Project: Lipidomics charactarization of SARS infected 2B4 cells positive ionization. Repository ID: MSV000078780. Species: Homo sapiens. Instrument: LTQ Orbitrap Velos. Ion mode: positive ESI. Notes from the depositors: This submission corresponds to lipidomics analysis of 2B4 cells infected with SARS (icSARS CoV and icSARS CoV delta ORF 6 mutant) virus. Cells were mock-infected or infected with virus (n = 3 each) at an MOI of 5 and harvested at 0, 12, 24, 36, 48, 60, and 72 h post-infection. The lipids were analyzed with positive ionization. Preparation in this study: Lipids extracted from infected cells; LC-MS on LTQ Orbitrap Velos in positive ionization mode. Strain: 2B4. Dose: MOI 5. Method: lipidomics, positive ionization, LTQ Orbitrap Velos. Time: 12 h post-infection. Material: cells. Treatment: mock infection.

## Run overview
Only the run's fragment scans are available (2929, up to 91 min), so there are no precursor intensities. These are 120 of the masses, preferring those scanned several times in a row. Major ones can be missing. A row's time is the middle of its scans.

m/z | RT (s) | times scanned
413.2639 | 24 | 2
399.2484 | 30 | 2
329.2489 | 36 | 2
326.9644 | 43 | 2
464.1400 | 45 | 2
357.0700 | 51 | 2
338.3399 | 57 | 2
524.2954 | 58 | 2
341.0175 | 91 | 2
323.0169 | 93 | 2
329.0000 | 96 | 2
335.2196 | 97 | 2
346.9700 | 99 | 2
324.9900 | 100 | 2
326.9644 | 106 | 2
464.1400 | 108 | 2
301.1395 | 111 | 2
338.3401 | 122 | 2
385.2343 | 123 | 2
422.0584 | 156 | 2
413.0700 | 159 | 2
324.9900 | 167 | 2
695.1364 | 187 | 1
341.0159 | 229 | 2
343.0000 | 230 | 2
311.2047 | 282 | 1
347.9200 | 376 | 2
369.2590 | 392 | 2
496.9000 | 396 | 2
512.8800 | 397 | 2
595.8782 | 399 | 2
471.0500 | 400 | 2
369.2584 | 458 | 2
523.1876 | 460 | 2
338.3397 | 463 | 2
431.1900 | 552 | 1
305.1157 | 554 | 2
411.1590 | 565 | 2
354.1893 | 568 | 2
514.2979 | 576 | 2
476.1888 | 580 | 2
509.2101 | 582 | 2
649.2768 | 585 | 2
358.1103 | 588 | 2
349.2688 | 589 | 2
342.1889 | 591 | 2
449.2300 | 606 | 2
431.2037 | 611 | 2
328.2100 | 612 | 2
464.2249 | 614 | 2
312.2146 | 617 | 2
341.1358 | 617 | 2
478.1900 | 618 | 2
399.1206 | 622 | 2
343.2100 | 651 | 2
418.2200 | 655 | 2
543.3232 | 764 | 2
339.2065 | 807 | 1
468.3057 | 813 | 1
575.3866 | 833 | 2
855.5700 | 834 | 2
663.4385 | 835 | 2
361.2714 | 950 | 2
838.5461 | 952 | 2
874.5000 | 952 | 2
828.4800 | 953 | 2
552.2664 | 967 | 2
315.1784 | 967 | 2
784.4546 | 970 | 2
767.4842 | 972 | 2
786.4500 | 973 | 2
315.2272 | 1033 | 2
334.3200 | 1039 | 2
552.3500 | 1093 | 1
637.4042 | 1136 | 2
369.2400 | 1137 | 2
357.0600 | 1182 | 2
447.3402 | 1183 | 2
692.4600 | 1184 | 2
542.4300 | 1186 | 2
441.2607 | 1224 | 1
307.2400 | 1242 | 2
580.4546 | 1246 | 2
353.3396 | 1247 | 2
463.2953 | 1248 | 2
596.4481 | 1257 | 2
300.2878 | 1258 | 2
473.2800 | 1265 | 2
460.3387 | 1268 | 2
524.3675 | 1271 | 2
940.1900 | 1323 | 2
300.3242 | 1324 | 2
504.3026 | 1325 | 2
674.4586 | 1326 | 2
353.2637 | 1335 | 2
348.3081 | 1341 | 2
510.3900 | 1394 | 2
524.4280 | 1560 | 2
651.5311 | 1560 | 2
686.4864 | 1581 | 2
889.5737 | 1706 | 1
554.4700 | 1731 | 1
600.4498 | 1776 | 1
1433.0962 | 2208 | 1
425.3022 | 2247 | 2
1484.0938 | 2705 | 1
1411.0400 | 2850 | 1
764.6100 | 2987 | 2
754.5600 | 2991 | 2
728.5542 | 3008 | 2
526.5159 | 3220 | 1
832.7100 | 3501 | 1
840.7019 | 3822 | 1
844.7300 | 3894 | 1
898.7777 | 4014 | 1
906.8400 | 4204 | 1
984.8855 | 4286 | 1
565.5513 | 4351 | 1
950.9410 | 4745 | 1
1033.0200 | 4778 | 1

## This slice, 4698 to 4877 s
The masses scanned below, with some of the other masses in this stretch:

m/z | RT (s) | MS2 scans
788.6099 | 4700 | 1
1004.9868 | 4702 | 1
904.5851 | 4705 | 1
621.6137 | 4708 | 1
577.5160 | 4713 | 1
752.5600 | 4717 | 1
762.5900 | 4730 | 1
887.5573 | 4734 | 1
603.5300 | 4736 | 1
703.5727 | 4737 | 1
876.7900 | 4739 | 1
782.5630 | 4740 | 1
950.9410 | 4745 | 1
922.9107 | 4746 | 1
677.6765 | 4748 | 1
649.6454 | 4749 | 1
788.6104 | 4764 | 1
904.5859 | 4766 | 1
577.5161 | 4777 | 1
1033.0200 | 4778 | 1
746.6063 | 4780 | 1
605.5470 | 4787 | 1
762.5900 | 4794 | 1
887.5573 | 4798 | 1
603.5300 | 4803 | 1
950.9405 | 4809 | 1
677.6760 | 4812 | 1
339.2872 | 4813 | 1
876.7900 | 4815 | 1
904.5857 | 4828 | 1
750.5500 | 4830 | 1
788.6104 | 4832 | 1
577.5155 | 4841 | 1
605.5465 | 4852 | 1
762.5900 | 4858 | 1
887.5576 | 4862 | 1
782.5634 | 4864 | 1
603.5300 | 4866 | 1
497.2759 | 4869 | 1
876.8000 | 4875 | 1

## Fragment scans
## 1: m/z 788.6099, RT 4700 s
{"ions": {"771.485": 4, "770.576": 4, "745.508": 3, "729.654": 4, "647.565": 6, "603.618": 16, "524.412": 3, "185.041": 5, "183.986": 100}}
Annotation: Tentative composition C44H87NO8P+. A better scan would help confirm this.

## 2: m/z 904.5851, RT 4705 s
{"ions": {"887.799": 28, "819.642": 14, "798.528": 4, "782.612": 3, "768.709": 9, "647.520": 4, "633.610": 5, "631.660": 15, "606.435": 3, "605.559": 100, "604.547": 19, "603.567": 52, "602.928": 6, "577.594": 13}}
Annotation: A weak lead: PI 38:4, C47H83O13P, [M+NH4]+.
Peak formulas, by exact mass:
- 577.594 C39H77O2+

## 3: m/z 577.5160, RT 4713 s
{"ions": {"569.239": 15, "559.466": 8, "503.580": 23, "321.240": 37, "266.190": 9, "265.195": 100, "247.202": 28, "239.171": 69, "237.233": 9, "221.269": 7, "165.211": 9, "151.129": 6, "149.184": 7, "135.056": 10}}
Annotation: Likely formula C37H70O5 ([M+H-H2O]+, ion C37H69O4+). Likely class: Glycerolipids. A better scan would help confirm this.
Peak formulas, by exact mass:
- 321.240 C20H33O3+
- 265.195 C20H25+
- 247.202 C17H27O+

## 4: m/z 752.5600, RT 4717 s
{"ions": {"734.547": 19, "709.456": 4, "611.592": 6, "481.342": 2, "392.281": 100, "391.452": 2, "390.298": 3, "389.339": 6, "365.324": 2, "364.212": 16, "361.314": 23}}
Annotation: Neutral losses: H2O to 734.547. Tentative formulas, best first: C43H79NO7P+, score 0.49; C43H78NO9+, score 0.36; C41H79NNaO9+, score 0.14. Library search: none.

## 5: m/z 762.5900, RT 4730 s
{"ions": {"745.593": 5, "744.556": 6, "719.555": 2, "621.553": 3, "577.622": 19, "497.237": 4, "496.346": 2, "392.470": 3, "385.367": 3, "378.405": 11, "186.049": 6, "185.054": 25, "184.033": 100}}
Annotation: Tentative composition C42H85NO8P+. A better scan would help confirm this.

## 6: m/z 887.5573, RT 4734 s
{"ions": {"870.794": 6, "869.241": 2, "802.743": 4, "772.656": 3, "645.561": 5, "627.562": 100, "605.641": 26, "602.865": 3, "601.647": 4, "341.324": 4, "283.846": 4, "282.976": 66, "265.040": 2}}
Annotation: Likely formula C45H85O13P ([M+Na]+, ion C45H85NaO13P+). Likely class: Glycerophospholipids. A better scan would help confirm this.

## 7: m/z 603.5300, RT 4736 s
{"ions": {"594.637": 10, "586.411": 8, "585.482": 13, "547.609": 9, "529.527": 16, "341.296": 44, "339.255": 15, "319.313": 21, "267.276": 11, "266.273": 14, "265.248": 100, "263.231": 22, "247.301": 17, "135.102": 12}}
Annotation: The ion is C39H71O4+. A better scan would help confirm this. Some main peaks are unassigned, so the spectrum may be mixed.

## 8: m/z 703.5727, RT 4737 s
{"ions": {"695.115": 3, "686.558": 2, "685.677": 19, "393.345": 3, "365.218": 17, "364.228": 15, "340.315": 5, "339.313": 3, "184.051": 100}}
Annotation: Tentative formulas, best first: C39H80N2O6P+, score 0.33. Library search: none.

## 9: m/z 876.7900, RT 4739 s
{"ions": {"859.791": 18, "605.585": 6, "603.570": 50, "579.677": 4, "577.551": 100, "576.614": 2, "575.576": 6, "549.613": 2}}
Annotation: Tentative composition C55H106NO6+.
Peak formulas, by exact mass:
- 605.585 C40H77O3+
- 603.570 C40H75O3+
- 577.551 C38H73O3+
- 575.576 C39H75O2+

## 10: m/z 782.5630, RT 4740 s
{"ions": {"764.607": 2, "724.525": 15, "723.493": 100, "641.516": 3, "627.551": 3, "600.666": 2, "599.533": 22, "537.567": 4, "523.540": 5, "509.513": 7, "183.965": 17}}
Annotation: A weak lead: PC O-34:2;O, C42H82NO8P, [M+Na]+.
Peak formulas, by exact mass:
- 723.493 C39H73NaO8P+
- 183.965 C2H3NO7P+

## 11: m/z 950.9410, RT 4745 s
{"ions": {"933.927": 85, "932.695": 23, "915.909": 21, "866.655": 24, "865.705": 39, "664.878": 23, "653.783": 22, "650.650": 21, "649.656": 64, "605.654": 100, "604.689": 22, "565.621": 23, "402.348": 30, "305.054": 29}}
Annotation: Tentative composition C61H124NO5+. A better scan would help confirm this.

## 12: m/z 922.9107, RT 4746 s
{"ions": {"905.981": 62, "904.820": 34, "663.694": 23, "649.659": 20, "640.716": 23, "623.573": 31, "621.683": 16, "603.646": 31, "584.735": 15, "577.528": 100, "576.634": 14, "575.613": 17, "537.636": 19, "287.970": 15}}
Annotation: Tentative composition C59H120NO5+.

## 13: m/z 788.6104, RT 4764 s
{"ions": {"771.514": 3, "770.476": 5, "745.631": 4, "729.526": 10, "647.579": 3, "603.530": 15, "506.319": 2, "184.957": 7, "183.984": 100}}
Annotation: Tentative composition C44H87NO8P+. A better scan would help confirm this. Some main peaks are unassigned, so the spectrum may be mixed.

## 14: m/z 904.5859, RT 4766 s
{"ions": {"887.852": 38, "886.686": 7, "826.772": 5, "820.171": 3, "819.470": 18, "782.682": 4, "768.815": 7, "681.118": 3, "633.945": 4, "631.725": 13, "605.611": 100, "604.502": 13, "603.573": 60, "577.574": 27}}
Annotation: A weak lead: PI 38:4, C47H83O13P, [M+NH4]+.
Peak formulas, by exact mass:
- 604.502 C34H71NO5P+
- 603.573 C40H75O3+
- 577.574 C42H73+

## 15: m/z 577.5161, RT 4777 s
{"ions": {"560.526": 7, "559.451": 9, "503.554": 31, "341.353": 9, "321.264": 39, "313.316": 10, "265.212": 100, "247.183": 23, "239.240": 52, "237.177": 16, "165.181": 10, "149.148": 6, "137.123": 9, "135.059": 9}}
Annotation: Tentative composition C37H69O4+. A better scan would help confirm this.

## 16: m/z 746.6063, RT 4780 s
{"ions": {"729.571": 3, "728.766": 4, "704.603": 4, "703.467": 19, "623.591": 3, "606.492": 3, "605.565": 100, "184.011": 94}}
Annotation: Tentative formulas, best first: C42H85NO7P+, score 0.25. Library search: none.

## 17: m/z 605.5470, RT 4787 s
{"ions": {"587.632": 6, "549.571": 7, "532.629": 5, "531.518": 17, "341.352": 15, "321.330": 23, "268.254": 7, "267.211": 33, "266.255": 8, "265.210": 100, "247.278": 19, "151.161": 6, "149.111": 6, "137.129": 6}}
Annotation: The ion is C39H73O4+. A better scan would help confirm this.

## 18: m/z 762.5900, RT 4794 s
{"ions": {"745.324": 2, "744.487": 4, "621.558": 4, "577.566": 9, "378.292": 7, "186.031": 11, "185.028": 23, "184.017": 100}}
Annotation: Tentative composition C42H85NO8P+. A better scan would help confirm this.
Peak formulas, by exact mass:
- 184.017 C7H7NO3P+

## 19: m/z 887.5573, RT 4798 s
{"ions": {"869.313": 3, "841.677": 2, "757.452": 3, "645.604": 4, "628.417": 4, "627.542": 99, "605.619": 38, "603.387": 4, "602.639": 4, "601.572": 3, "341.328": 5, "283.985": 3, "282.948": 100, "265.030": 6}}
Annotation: A weak lead: PI 38:4, C47H83O13P, [M+H]+. A better scan would help confirm this.
Peak formulas, by exact mass:
- 282.948 C6H4O11P+

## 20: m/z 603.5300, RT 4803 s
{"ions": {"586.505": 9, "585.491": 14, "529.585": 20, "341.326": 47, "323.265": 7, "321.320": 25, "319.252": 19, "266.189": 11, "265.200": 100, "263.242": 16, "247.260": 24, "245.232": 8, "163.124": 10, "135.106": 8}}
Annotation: Tentative composition C39H71O4+. A better scan would help confirm this. Some main peaks are unassigned, so the spectrum may be mixed.

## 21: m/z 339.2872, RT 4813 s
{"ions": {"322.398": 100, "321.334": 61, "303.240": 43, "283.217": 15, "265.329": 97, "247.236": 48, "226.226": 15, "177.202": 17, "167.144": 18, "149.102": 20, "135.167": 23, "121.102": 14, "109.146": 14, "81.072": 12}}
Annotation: The ion is C21H39O3+. A better scan would help confirm this. Some main peaks are unassigned, so the spectrum may be mixed.

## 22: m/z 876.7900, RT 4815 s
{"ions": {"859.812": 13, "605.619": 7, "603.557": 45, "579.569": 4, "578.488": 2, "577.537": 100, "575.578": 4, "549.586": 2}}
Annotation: Tentative composition C55H106NO6+.
Peak formulas, by exact mass:
- 605.619 C41H81O2+
- 603.557 C36H75O6+
- 575.578 C39H75O2+

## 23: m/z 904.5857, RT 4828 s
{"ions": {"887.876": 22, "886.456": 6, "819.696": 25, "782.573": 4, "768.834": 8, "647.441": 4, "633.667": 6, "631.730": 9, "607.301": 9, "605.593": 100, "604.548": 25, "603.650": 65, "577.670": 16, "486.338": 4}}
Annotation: Tentative composition C47H87NO13P+. A better scan would help confirm this.

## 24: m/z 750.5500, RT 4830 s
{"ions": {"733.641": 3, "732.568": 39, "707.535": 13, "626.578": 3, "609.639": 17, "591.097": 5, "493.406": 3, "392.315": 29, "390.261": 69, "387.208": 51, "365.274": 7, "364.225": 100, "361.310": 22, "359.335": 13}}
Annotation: Tentative formulas, best first: C43H76NO9+, score 0.13. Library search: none.

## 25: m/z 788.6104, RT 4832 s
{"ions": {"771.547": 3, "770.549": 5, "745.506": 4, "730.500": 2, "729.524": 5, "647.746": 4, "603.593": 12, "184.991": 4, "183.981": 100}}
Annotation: Tentative composition C44H87NO8P+. A better scan would help confirm this.

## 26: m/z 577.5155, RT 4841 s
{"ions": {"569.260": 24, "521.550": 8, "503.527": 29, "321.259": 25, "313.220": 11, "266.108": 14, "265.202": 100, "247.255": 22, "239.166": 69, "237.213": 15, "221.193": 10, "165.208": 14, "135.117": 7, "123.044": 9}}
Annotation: Tentative composition C37H69O4+. A better scan would help confirm this.

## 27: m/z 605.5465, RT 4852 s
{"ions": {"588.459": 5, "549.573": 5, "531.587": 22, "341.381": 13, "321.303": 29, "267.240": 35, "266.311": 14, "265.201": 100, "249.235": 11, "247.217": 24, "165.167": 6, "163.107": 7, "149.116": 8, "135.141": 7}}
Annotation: Tentative composition C39H73O4+. A better scan would help confirm this.

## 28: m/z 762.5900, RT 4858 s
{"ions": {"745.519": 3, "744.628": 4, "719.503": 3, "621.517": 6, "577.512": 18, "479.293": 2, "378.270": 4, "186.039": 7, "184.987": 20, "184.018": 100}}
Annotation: Tentative composition C42H85NO8P+. A better scan would help confirm this. Some main peaks are unassigned, so the spectrum may be mixed.

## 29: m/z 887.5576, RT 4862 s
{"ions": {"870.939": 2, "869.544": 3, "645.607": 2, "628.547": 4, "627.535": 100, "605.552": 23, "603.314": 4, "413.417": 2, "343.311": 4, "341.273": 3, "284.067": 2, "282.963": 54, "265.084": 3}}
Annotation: Likely formula C47H83O13P ([M+H]+, ion C47H84O13P+). A better scan would help confirm this.
Peak formulas, by exact mass:
- 627.535 C41H71O4+
- 605.552 C39H73O4+
- 603.314 C26H52O13P+

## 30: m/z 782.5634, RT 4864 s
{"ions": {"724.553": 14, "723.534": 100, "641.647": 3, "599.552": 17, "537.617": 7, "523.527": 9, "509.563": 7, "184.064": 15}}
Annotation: A weak lead: PC 36:4, C44H80NO8P, [M+H]+. A better scan would help confirm this.
Peak formulas, by exact mass:
- 724.553 C42H79NO6P+
- 723.534 C42H76O7P+
- 523.527 C38H67+
- 509.563 C35H73O+

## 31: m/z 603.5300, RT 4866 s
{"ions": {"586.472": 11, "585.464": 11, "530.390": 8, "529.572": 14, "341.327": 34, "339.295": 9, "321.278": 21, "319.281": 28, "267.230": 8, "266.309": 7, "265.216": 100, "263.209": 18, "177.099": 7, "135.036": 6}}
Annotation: Tentative composition C39H71O4+. A better scan would help confirm this.
Peak formulas, by exact mass:
- 321.278 C21H37O2+
- 319.281 C18H39O4+
- 267.230 C17H31O2+
- 265.216 C17H29O2+

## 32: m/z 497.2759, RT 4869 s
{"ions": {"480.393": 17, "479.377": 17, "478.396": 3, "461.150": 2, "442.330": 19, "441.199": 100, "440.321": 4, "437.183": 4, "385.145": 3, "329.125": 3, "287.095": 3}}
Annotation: The ion is C28H43NaO4P+. Another ion of the same compound would help confirm this. Some main peaks are unassigned, so the spectrum may be mixed.

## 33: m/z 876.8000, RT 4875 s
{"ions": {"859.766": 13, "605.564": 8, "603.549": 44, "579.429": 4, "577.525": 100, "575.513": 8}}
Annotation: Tentative composition C55H106NO6+. A better scan would help confirm this.

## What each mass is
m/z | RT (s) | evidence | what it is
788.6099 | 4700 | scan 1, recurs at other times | tentatively C44H87NO8P+ (perhaps background, or a peak's tail)
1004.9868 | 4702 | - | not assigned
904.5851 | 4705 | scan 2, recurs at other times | tentatively PI 38:4, C47H83O13P [M+NH4]+ (perhaps background, or a peak's tail)
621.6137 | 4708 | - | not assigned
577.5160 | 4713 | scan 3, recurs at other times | probably C37H70O5 [M+H-H2O]+ (perhaps background, or a peak's tail)
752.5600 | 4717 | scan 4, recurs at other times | not assigned (perhaps background, or a peak's tail)
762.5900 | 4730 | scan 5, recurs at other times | tentatively C42H85NO8P+ (perhaps background, or a peak's tail)
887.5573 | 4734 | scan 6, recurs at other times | probably C45H85O13P [M+Na]+ (perhaps background, or a peak's tail)
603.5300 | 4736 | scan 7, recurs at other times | probably C39H71O4+ (the spectrum may be mixed) (perhaps background, or a peak's tail)
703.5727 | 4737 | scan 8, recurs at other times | not assigned (perhaps background, or a peak's tail)
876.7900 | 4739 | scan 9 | tentatively C55H106NO6+
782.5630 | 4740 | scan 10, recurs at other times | tentatively PC O-34:2;O, C42H82NO8P [M+Na]+ (perhaps background, or a peak's tail)
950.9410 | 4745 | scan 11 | tentatively C61H124NO5+
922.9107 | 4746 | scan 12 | tentatively C59H120NO5+
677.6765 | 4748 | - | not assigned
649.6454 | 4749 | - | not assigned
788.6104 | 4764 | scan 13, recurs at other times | tentatively C44H87NO8P+ (the spectrum may be mixed) (perhaps background, or a peak's tail)
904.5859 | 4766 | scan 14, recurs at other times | tentatively PI 38:4, C47H83O13P [M+NH4]+ (perhaps background, or a peak's tail)
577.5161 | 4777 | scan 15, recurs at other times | tentatively C37H69O4+ (perhaps background, or a peak's tail)
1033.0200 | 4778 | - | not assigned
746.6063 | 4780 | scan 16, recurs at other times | not assigned (perhaps background, or a peak's tail)
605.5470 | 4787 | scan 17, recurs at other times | probably C39H73O4+ (perhaps background, or a peak's tail)
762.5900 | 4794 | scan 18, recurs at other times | tentatively C42H85NO8P+ (perhaps background, or a peak's tail)
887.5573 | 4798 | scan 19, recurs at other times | tentatively PI 38:4, C47H83O13P [M+H]+ (perhaps background, or a peak's tail)
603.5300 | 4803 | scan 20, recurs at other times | tentatively C39H71O4+ (the spectrum may be mixed) (perhaps background, or a peak's tail)
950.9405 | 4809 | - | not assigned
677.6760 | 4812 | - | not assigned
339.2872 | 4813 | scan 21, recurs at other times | probably C21H39O3+ (the spectrum may be mixed) (perhaps background, or a peak's tail)
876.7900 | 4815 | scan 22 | tentatively C55H106NO6+
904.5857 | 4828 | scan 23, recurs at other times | tentatively C47H87NO13P+ (perhaps background, or a peak's tail)
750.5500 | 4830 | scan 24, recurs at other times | not assigned (perhaps background, or a peak's tail)
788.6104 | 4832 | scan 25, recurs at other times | tentatively C44H87NO8P+ (perhaps background, or a peak's tail)
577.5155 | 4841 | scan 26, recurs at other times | tentatively C37H69O4+ (perhaps background, or a peak's tail)
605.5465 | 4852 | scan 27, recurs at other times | tentatively C39H73O4+ (perhaps background, or a peak's tail)
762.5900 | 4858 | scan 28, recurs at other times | tentatively C42H85NO8P+ (the spectrum may be mixed) (perhaps background, or a peak's tail)
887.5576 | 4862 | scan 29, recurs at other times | probably C47H83O13P [M+H]+ (perhaps background, or a peak's tail)
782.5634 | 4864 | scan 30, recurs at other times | tentatively PC 36:4, C44H80NO8P [M+H]+ (perhaps background, or a peak's tail)
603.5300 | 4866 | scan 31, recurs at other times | tentatively C39H71O4+ (perhaps background, or a peak's tail)
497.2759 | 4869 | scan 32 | probably C28H43NaO4P+ (the spectrum may be mixed)
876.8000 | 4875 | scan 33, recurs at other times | tentatively C55H106NO6+ (perhaps background, or a peak's tail)